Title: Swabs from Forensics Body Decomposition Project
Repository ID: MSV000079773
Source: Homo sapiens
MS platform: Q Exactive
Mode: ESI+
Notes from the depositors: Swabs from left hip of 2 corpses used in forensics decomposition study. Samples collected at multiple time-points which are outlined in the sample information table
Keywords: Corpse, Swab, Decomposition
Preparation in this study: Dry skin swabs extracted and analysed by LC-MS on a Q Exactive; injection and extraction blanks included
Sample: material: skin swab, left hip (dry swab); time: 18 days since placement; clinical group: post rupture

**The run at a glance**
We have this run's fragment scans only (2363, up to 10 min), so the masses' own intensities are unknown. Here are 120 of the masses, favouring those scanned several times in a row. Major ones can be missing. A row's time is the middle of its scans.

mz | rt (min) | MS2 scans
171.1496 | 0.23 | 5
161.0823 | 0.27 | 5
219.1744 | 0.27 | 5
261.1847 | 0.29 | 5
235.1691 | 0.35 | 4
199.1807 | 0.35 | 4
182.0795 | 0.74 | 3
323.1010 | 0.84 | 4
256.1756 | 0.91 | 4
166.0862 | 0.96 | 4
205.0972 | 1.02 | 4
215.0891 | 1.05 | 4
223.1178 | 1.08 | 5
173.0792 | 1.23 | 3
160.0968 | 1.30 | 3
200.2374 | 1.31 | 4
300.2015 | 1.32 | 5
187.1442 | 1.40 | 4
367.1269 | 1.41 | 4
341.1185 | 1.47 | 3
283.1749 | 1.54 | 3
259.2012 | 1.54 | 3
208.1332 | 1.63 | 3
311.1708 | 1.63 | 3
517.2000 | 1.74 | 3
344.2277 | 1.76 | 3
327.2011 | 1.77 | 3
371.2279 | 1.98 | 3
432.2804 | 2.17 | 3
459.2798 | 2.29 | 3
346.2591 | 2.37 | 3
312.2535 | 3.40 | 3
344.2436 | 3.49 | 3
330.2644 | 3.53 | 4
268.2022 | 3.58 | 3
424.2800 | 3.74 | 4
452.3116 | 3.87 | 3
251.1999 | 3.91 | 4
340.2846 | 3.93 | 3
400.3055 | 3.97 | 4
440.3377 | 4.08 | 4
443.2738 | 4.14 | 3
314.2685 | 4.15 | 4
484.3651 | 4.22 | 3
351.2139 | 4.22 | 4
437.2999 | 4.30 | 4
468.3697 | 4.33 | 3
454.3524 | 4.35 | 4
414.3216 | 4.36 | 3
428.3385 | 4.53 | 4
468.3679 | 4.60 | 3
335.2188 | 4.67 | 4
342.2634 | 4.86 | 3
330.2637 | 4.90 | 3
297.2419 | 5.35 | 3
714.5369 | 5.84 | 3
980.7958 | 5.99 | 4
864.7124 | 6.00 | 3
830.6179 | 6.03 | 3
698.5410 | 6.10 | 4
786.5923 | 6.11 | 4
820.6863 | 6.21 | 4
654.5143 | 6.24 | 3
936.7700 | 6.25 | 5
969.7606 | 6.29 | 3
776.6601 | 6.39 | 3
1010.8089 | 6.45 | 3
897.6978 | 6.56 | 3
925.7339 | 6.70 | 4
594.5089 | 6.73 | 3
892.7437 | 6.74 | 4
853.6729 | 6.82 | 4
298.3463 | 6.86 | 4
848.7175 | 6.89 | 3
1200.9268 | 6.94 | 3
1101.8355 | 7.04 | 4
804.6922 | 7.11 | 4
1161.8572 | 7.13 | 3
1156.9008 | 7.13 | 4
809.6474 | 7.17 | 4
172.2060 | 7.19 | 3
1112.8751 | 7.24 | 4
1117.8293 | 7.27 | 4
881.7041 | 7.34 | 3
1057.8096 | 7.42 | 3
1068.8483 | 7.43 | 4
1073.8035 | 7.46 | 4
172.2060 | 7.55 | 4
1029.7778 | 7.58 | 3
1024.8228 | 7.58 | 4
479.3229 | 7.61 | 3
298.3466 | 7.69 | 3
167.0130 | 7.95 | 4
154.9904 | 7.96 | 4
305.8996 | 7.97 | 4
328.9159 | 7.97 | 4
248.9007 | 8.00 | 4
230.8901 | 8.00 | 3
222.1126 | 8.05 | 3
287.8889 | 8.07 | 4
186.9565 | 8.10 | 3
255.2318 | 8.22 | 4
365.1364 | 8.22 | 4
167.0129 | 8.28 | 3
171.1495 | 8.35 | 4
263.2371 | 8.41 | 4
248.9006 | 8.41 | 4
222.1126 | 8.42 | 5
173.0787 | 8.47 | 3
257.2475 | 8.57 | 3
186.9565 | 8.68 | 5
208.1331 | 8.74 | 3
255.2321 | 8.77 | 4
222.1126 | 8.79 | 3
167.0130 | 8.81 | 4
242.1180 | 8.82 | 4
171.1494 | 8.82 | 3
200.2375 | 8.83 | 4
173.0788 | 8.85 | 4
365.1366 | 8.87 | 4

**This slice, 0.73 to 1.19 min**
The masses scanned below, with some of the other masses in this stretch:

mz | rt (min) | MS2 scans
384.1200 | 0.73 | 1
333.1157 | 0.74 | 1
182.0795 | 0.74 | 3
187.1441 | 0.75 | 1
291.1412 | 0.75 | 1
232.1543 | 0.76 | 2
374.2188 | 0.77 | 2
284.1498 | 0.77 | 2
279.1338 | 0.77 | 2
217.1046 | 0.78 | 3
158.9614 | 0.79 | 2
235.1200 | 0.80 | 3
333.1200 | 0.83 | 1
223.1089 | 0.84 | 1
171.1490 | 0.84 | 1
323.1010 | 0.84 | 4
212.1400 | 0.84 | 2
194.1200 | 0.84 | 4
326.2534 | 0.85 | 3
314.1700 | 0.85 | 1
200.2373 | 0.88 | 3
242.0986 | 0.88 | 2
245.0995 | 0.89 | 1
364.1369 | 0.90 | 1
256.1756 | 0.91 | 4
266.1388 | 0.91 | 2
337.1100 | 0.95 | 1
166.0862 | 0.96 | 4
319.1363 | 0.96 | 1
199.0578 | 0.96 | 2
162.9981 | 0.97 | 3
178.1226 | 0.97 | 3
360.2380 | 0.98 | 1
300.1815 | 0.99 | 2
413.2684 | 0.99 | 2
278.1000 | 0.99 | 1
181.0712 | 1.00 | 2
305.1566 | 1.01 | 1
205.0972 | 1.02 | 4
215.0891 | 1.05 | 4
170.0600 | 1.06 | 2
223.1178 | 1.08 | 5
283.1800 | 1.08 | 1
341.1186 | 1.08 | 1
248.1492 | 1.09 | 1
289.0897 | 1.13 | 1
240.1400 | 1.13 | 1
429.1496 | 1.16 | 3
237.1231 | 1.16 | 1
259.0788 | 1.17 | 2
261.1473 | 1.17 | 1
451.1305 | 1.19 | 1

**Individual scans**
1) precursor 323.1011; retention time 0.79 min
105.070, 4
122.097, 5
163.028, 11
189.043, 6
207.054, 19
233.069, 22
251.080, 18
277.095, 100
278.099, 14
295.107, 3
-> Reads as metal adduct ion. Estimated probability 0.51.

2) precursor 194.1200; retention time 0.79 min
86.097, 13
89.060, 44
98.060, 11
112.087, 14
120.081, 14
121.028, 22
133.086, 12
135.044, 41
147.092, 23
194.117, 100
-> By mass alone: 89.060 C4H9O2+, 86.097 C5H12N+. Commonly read as 89.060 (polyethylene glycol unit), 86.097 (leucine or isoleucine immonium), though other structures fit. No confident formula. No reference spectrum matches.

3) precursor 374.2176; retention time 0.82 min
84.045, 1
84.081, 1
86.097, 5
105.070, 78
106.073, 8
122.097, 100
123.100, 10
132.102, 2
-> By mass alone: 122.097 C8H12N+, 105.070 C8H9+. Ranked ion formulas (unconfirmed): C18H32NO7+ 0.74. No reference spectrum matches.

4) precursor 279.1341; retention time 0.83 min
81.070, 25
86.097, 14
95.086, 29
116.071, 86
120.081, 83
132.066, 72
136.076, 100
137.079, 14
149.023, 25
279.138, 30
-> [M+H]+ of C14H18N2O4; probably tyrosyl-proline, NC(Cc1ccc(O)cc1)C(=O)N1CCCC1C(=O)O or a near isomer. Estimated probability 0.72.
Peaks: 149.023: C8H5O3+; 136.076: C8H10NO+; 132.066: C5H10NO3+; 120.081: C8H10N+; 116.071: C5H10NO2+; 95.086: C7H11+; 86.097: C5H12N+; 81.070: C6H9+
Possible structures for C14H18N2O4 [M+H]+ (probability): 23% tyrosyl-proline, NC(Cc1ccc(O)cc1)C(=O)N1CCCC1C(=O)O; 10% NC(Cc1ccccc1)C(=O)N1CC(O)CC1C(=O)O; 67% something else

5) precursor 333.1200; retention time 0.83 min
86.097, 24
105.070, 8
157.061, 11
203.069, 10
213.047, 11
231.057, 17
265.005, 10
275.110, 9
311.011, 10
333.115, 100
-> By mass alone: 157.061 C6H9N2O3+, 105.070 C8H9+, 86.097 C5H12N+. Commonly read as 86.097 (leucine or isoleucine immonium), though other structures fit. No confident formula. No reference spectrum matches.

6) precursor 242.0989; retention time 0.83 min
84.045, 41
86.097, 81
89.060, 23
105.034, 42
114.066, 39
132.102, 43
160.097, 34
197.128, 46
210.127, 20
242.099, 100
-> By mass alone: 89.060 C4H9O2+, 86.097 C5H12N+, 84.045 C4H6NO+. Commonly read as 89.060 (polyethylene glycol unit), 86.097 (leucine or isoleucine immonium), 84.045 (glutamate or glutamine fragment), though other structures fit. No confident formula. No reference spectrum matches.

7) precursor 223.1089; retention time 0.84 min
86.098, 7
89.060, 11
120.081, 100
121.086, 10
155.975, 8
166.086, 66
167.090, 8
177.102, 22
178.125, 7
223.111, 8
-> C11H15N2O3+; most likely C11H14N2O3 as [M+H]+. No structure assigned. Estimated probability 0.77.
Peaks: 177.102: C10H13N2O+; 166.086: C9H12NO2+; 120.081: C8H10N+
Possible structures for C11H14N2O3 [M+H]+ (probability): 11% Glycyl-phenylalanine, NCC(=O)NC(Cc1ccccc1)C(=O)O; 89% something else

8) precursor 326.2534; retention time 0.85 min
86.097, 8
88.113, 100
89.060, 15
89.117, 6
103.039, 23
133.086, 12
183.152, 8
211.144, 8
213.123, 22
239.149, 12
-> Best ion formula, uncertain: C15H36NO6+. The call may need more than this one scan. Estimated probability 0.69.
Peaks: 239.149: C10H23O6+; 103.039: C4H7O3+; 89.060: C4H9O2+

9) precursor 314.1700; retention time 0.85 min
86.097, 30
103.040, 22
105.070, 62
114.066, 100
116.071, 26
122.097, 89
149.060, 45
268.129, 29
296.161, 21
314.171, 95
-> Best ion formula, uncertain: C14H24N3O5+. The call may need more than this one scan. Estimated probability 0.71.
Peaks: 314.171: C14H24N3O5+ (precursor); 296.161: C14H22N3O4+; 268.129: C12H18N3O4+; 149.060: C9H9O2+; 122.097: C8H12N+; 114.066: C4H8N3O+; 105.070: C8H9+; 86.097: C5H12N+
Possible structures for C14H23N3O5 [M+H]+ (probability): 45% Thr-Pro-Pro, CC(O)C(N)C(=O)N1CCCC1C(=O)N1CCCC1C(=O)O; 55% something else

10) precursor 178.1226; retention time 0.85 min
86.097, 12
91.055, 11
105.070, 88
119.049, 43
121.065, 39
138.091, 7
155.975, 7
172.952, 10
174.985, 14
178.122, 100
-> C11H16NO+; most likely C11H15NO as [M+H]+. No structure assigned. Estimated probability 0.80.
Peaks: 178.122: C11H16NO+ (precursor); 138.091: C8H12NO+; 121.065: C8H9O+; 119.049: C8H7O+; 105.070: C8H9+; 91.055: C7H7+; 86.097: C5H12N+

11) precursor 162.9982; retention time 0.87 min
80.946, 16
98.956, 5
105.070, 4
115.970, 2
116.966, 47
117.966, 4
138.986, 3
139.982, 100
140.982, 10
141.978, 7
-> Reads as inorganic or metal-containing ion. Estimated probability 0.80.

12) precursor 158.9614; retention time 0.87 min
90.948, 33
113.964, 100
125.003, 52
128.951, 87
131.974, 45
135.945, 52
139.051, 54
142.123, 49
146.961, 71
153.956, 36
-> Reads as salt cluster ion. Estimated probability 0.80.

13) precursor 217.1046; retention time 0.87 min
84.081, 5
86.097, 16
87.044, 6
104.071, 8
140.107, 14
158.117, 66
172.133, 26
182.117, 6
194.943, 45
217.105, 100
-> Reads as inorganic or metal-containing ion. This scan alone may not settle the call. Estimated probability 0.78.

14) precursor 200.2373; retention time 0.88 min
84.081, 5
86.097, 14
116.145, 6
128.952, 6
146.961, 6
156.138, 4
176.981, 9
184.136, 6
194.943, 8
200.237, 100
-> Reads as inorganic or metal-containing ion. This scan alone may not settle the call. Estimated probability 0.78.

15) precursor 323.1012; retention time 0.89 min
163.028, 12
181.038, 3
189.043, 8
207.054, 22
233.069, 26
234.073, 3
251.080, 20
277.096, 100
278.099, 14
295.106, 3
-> Reads as metal adduct ion. Estimated probability 0.51.

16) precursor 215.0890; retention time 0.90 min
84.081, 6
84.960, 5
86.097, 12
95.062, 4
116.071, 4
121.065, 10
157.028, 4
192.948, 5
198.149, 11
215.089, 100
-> By mass alone: 84.081 C5H10N+. Commonly read as 84.081 (lysine or pipecolate immonium), though other structures fit. No confident formula. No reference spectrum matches.

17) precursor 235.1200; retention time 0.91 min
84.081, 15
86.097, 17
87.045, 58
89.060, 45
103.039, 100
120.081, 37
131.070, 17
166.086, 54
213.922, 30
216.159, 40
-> By mass alone: 120.081 C8H10N+, 89.060 C4H9O2+, 87.045 C4H7O2+, 86.097 C5H12N+, 84.081 C5H10N+. Commonly read as 120.081 (phenylalanine immonium), 89.060 (polyethylene glycol unit), 86.097 (leucine or isoleucine immonium), though other structures fit. No confident formula. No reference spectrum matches.

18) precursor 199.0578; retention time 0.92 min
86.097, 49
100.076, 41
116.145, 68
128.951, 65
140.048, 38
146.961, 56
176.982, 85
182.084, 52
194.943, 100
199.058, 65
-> No confident formula. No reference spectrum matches.

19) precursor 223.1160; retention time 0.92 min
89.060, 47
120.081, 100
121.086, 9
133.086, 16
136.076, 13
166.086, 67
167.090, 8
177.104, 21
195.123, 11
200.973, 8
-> C12H16NO3+; most likely C12H15NO3 as [M+H]+. No structure assigned. What was isolated is the M+1 isotope of that ion. Estimated probability 0.84.

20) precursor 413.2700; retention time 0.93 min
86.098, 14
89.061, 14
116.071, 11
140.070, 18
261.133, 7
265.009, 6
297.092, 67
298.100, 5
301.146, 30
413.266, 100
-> By mass alone: 116.071 C5H10NO2+. No confident formula. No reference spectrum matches.

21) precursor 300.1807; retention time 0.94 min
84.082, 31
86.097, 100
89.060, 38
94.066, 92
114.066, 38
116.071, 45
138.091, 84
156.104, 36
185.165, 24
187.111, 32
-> Ranked ion formulas (unconfirmed): C15H26NO5+ 0.51. If C15H26NO5+: assigned product ions: 138.091 C8H12NO+, 116.071 C5H10NO2+, 94.066 C6H8N+, 89.060 C4H9O2+, 86.097 C5H12N+. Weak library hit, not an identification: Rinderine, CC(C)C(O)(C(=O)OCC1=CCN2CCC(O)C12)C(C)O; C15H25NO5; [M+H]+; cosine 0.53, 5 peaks.

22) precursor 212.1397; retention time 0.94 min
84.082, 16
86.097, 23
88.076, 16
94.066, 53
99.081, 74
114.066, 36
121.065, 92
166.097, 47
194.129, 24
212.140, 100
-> Precursor loses H2O to 194.129, C2H6O to 166.097. Ranked ion formulas (unconfirmed): C10H18N3O2+ 0.58; C8H23NO3P+ 0.41. If C10H18N3O2+: assigned product ions: 194.129 C10H16N3O+, 166.097 C8H12N3O+, 121.065 C8H9O+, 114.066 C4H8N3O+, 99.081 C6H11O+, 94.066 C6H8N+, 88.076 C4H10NO+, 86.097 C5H12N+. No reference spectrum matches.

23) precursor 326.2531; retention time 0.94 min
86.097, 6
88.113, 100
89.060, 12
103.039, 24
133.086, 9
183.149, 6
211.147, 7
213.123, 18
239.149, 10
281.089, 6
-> Best ion formula, uncertain: C15H36NO6+. The call may need more than this one scan. Estimated probability 0.76.
Peaks: 239.149: C10H23O6+; 103.039: C4H7O3+; 89.060: C4H9O2+

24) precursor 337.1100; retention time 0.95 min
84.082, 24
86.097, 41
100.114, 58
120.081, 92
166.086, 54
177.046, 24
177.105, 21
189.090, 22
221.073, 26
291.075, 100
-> By mass alone: 120.081 C8H10N+, 86.097 C5H12N+. Commonly read as 120.081 (phenylalanine immonium), 86.097 (leucine or isoleucine immonium), though other structures fit. No confident formula. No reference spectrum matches.

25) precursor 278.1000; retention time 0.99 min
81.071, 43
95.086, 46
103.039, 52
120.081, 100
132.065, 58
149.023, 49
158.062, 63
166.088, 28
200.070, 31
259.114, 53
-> By mass alone: 132.065 C5H10NO3+, 120.081 C8H10N+, 103.039 C4H7O3+, 95.086 C7H11+. Commonly read as 120.081 (phenylalanine immonium), though other structures fit. No confident formula. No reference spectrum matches.

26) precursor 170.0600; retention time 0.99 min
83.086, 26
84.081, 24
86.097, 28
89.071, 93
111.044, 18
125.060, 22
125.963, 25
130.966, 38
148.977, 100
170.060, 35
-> Best ion formula, uncertain: C11H8NO+. This ion alone may not settle the call. Much of the strong signal is not assigned to this ion.

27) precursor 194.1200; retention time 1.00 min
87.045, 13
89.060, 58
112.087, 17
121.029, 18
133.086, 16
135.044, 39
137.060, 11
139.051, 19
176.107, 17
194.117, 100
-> By mass alone: 89.060 C4H9O2+, 87.045 C4H7O2+. Commonly read as 89.060 (polyethylene glycol unit), though other structures fit. No confident formula. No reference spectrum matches.

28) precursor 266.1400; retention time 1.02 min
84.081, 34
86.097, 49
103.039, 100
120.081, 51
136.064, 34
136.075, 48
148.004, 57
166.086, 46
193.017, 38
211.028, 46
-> By mass alone: 120.081 C8H10N+, 103.039 C4H7O3+, 86.097 C5H12N+, 84.081 C5H10N+. Commonly read as 120.081 (phenylalanine immonium), 86.097 (leucine or isoleucine immonium), 84.081 (lysine or pipecolate immonium), though other structures fit. No confident formula. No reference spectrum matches.

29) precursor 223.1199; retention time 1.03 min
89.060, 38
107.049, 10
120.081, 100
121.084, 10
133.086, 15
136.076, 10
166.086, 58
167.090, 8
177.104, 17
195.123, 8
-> By mass alone: 120.081 C8H10N+, 89.060 C4H9O2+. Commonly read as 120.081 (phenylalanine immonium), 89.060 (polyethylene glycol unit), though other structures fit. No confident formula. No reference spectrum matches.

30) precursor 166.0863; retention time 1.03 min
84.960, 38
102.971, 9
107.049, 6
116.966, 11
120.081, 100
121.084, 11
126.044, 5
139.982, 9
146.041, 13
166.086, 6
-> The ion is C9H12NO2+. This scan alone may not settle the call. Estimated probability 0.97.
Peaks: 166.086: C9H12NO2+ (precursor); 120.081: C8H10N+; 107.049: C7H7O+
Possible structures (probability): 20% Cinnamic acid, O=C(O)C=Cc1ccccc1 as [M+NH4]+; 4% Phenylalanine, NC(Cc1ccccc1)C(=O)O as [M+H]+; 76% something else

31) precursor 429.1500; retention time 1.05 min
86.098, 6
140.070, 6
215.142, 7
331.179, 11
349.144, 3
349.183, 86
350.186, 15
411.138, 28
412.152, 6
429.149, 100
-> C14H31NaO11P+; most likely C14H31O11P as [M+Na]+. No structure assigned. This ion alone may not settle the call. Estimated probability 0.76.
Peaks: 429.149: C14H31NaO11P+ (precursor); 411.138: C14H29NaO10P+; 349.183: C14H30NaO8+

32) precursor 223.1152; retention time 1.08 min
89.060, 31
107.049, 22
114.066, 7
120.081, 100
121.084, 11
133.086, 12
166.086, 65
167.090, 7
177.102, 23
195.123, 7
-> C12H16NO3+; most likely C12H15NO3 as [M+H]+. No structure assigned. What was isolated is the M+1 isotope of that ion. Estimated probability 0.88.

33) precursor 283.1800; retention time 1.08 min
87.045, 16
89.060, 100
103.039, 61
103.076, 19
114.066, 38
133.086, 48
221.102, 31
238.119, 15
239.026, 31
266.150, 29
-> By mass alone: 103.076 C5H11O2+, 89.060 C4H9O2+. Commonly read as 89.060 (polyethylene glycol unit), though other structures fit. Ranked ion formulas (unconfirmed): C10H27N4O3S+ 0.42. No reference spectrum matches.

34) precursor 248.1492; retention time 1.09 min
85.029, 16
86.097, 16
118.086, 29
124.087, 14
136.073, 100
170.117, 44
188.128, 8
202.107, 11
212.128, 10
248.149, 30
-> Best ion formula, uncertain: C11H22NO5+. Estimated probability 0.60.
Peaks: 248.149: C11H22NO5+ (precursor); 212.128: C11H18NO3+; 188.128: C9H18NO3+; 170.117: C9H16NO2+; 118.086: C5H12NO2+; 86.097: C5H12N+; 85.029: C4H5O2+

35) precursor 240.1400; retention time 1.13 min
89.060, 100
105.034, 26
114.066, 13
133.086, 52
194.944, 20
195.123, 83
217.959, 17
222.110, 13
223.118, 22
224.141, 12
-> By mass alone: 89.060 C4H9O2+. Commonly read as 89.060 (polyethylene glycol unit), though other structures fit. No confident formula. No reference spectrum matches.

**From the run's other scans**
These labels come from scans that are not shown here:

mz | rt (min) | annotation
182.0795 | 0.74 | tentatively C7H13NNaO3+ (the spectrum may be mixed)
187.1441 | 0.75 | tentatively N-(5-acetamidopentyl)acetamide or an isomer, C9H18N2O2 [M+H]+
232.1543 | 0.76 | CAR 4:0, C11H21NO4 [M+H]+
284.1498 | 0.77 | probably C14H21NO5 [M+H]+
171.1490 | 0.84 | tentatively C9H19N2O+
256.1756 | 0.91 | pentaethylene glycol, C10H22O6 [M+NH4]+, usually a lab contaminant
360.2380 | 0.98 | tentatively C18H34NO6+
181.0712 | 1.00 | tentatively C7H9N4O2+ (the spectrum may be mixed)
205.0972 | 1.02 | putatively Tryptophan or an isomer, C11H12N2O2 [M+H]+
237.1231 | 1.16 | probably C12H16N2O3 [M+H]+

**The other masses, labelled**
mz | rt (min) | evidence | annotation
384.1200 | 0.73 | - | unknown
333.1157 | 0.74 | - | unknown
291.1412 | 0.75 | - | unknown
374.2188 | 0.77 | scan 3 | unknown
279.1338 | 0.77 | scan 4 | likely tyrosyl-proline or an isomer, C14H18N2O4 [M+H]+
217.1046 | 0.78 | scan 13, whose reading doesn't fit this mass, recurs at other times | unknown (perhaps background, or a peak's tail)
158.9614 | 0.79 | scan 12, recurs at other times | probably a salt cluster ion (perhaps background, or a peak's tail)
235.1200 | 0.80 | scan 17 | unknown
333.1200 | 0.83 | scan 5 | unknown
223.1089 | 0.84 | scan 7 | probably C11H14N2O3 [M+H]+
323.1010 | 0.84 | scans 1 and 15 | probably a metal adduct ion
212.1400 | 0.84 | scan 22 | unknown
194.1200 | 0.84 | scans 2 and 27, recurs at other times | unknown (perhaps background, or a peak's tail)
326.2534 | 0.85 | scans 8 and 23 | tentatively C15H36NO6+
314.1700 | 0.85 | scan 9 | tentatively C14H24N3O5+
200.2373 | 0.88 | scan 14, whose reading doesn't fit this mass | unknown
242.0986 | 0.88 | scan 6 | unknown
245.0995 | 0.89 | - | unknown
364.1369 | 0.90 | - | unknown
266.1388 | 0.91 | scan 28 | unknown
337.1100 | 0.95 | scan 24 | unknown
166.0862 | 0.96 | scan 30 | probably C9H12NO2+
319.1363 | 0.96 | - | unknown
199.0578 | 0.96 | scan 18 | unknown
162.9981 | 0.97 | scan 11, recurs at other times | probably an inorganic or metal-containing ion (perhaps background, or a peak's tail)
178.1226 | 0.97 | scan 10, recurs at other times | probably C11H15NO [M+H]+ (perhaps background, or a peak's tail)
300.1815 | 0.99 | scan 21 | unknown
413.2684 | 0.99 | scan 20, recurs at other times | unknown (perhaps background, or a peak's tail)
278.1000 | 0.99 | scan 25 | unknown
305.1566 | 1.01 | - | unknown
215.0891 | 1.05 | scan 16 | unknown
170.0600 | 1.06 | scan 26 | tentatively C11H8NO+ (the spectrum may be mixed)
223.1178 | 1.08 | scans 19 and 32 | perhaps an isotope peak of C12H16NO3+
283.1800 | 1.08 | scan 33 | unknown
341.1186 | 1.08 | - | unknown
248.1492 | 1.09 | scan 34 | tentatively C11H22NO5+
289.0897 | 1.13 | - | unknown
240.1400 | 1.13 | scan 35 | unknown
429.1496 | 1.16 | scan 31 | probably C14H31O11P [M+Na]+
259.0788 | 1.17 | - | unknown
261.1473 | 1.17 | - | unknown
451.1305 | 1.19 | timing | probably [M+2Na-H]+ of the molecule that gives 429.1496 (C14H31O11P)

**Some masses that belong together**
- At 1.16 min, 2 masses probably come from one molecule, C14H31O11P: 429.1496 [M+Na]+ and 451.1305 [M+2Na-H]+.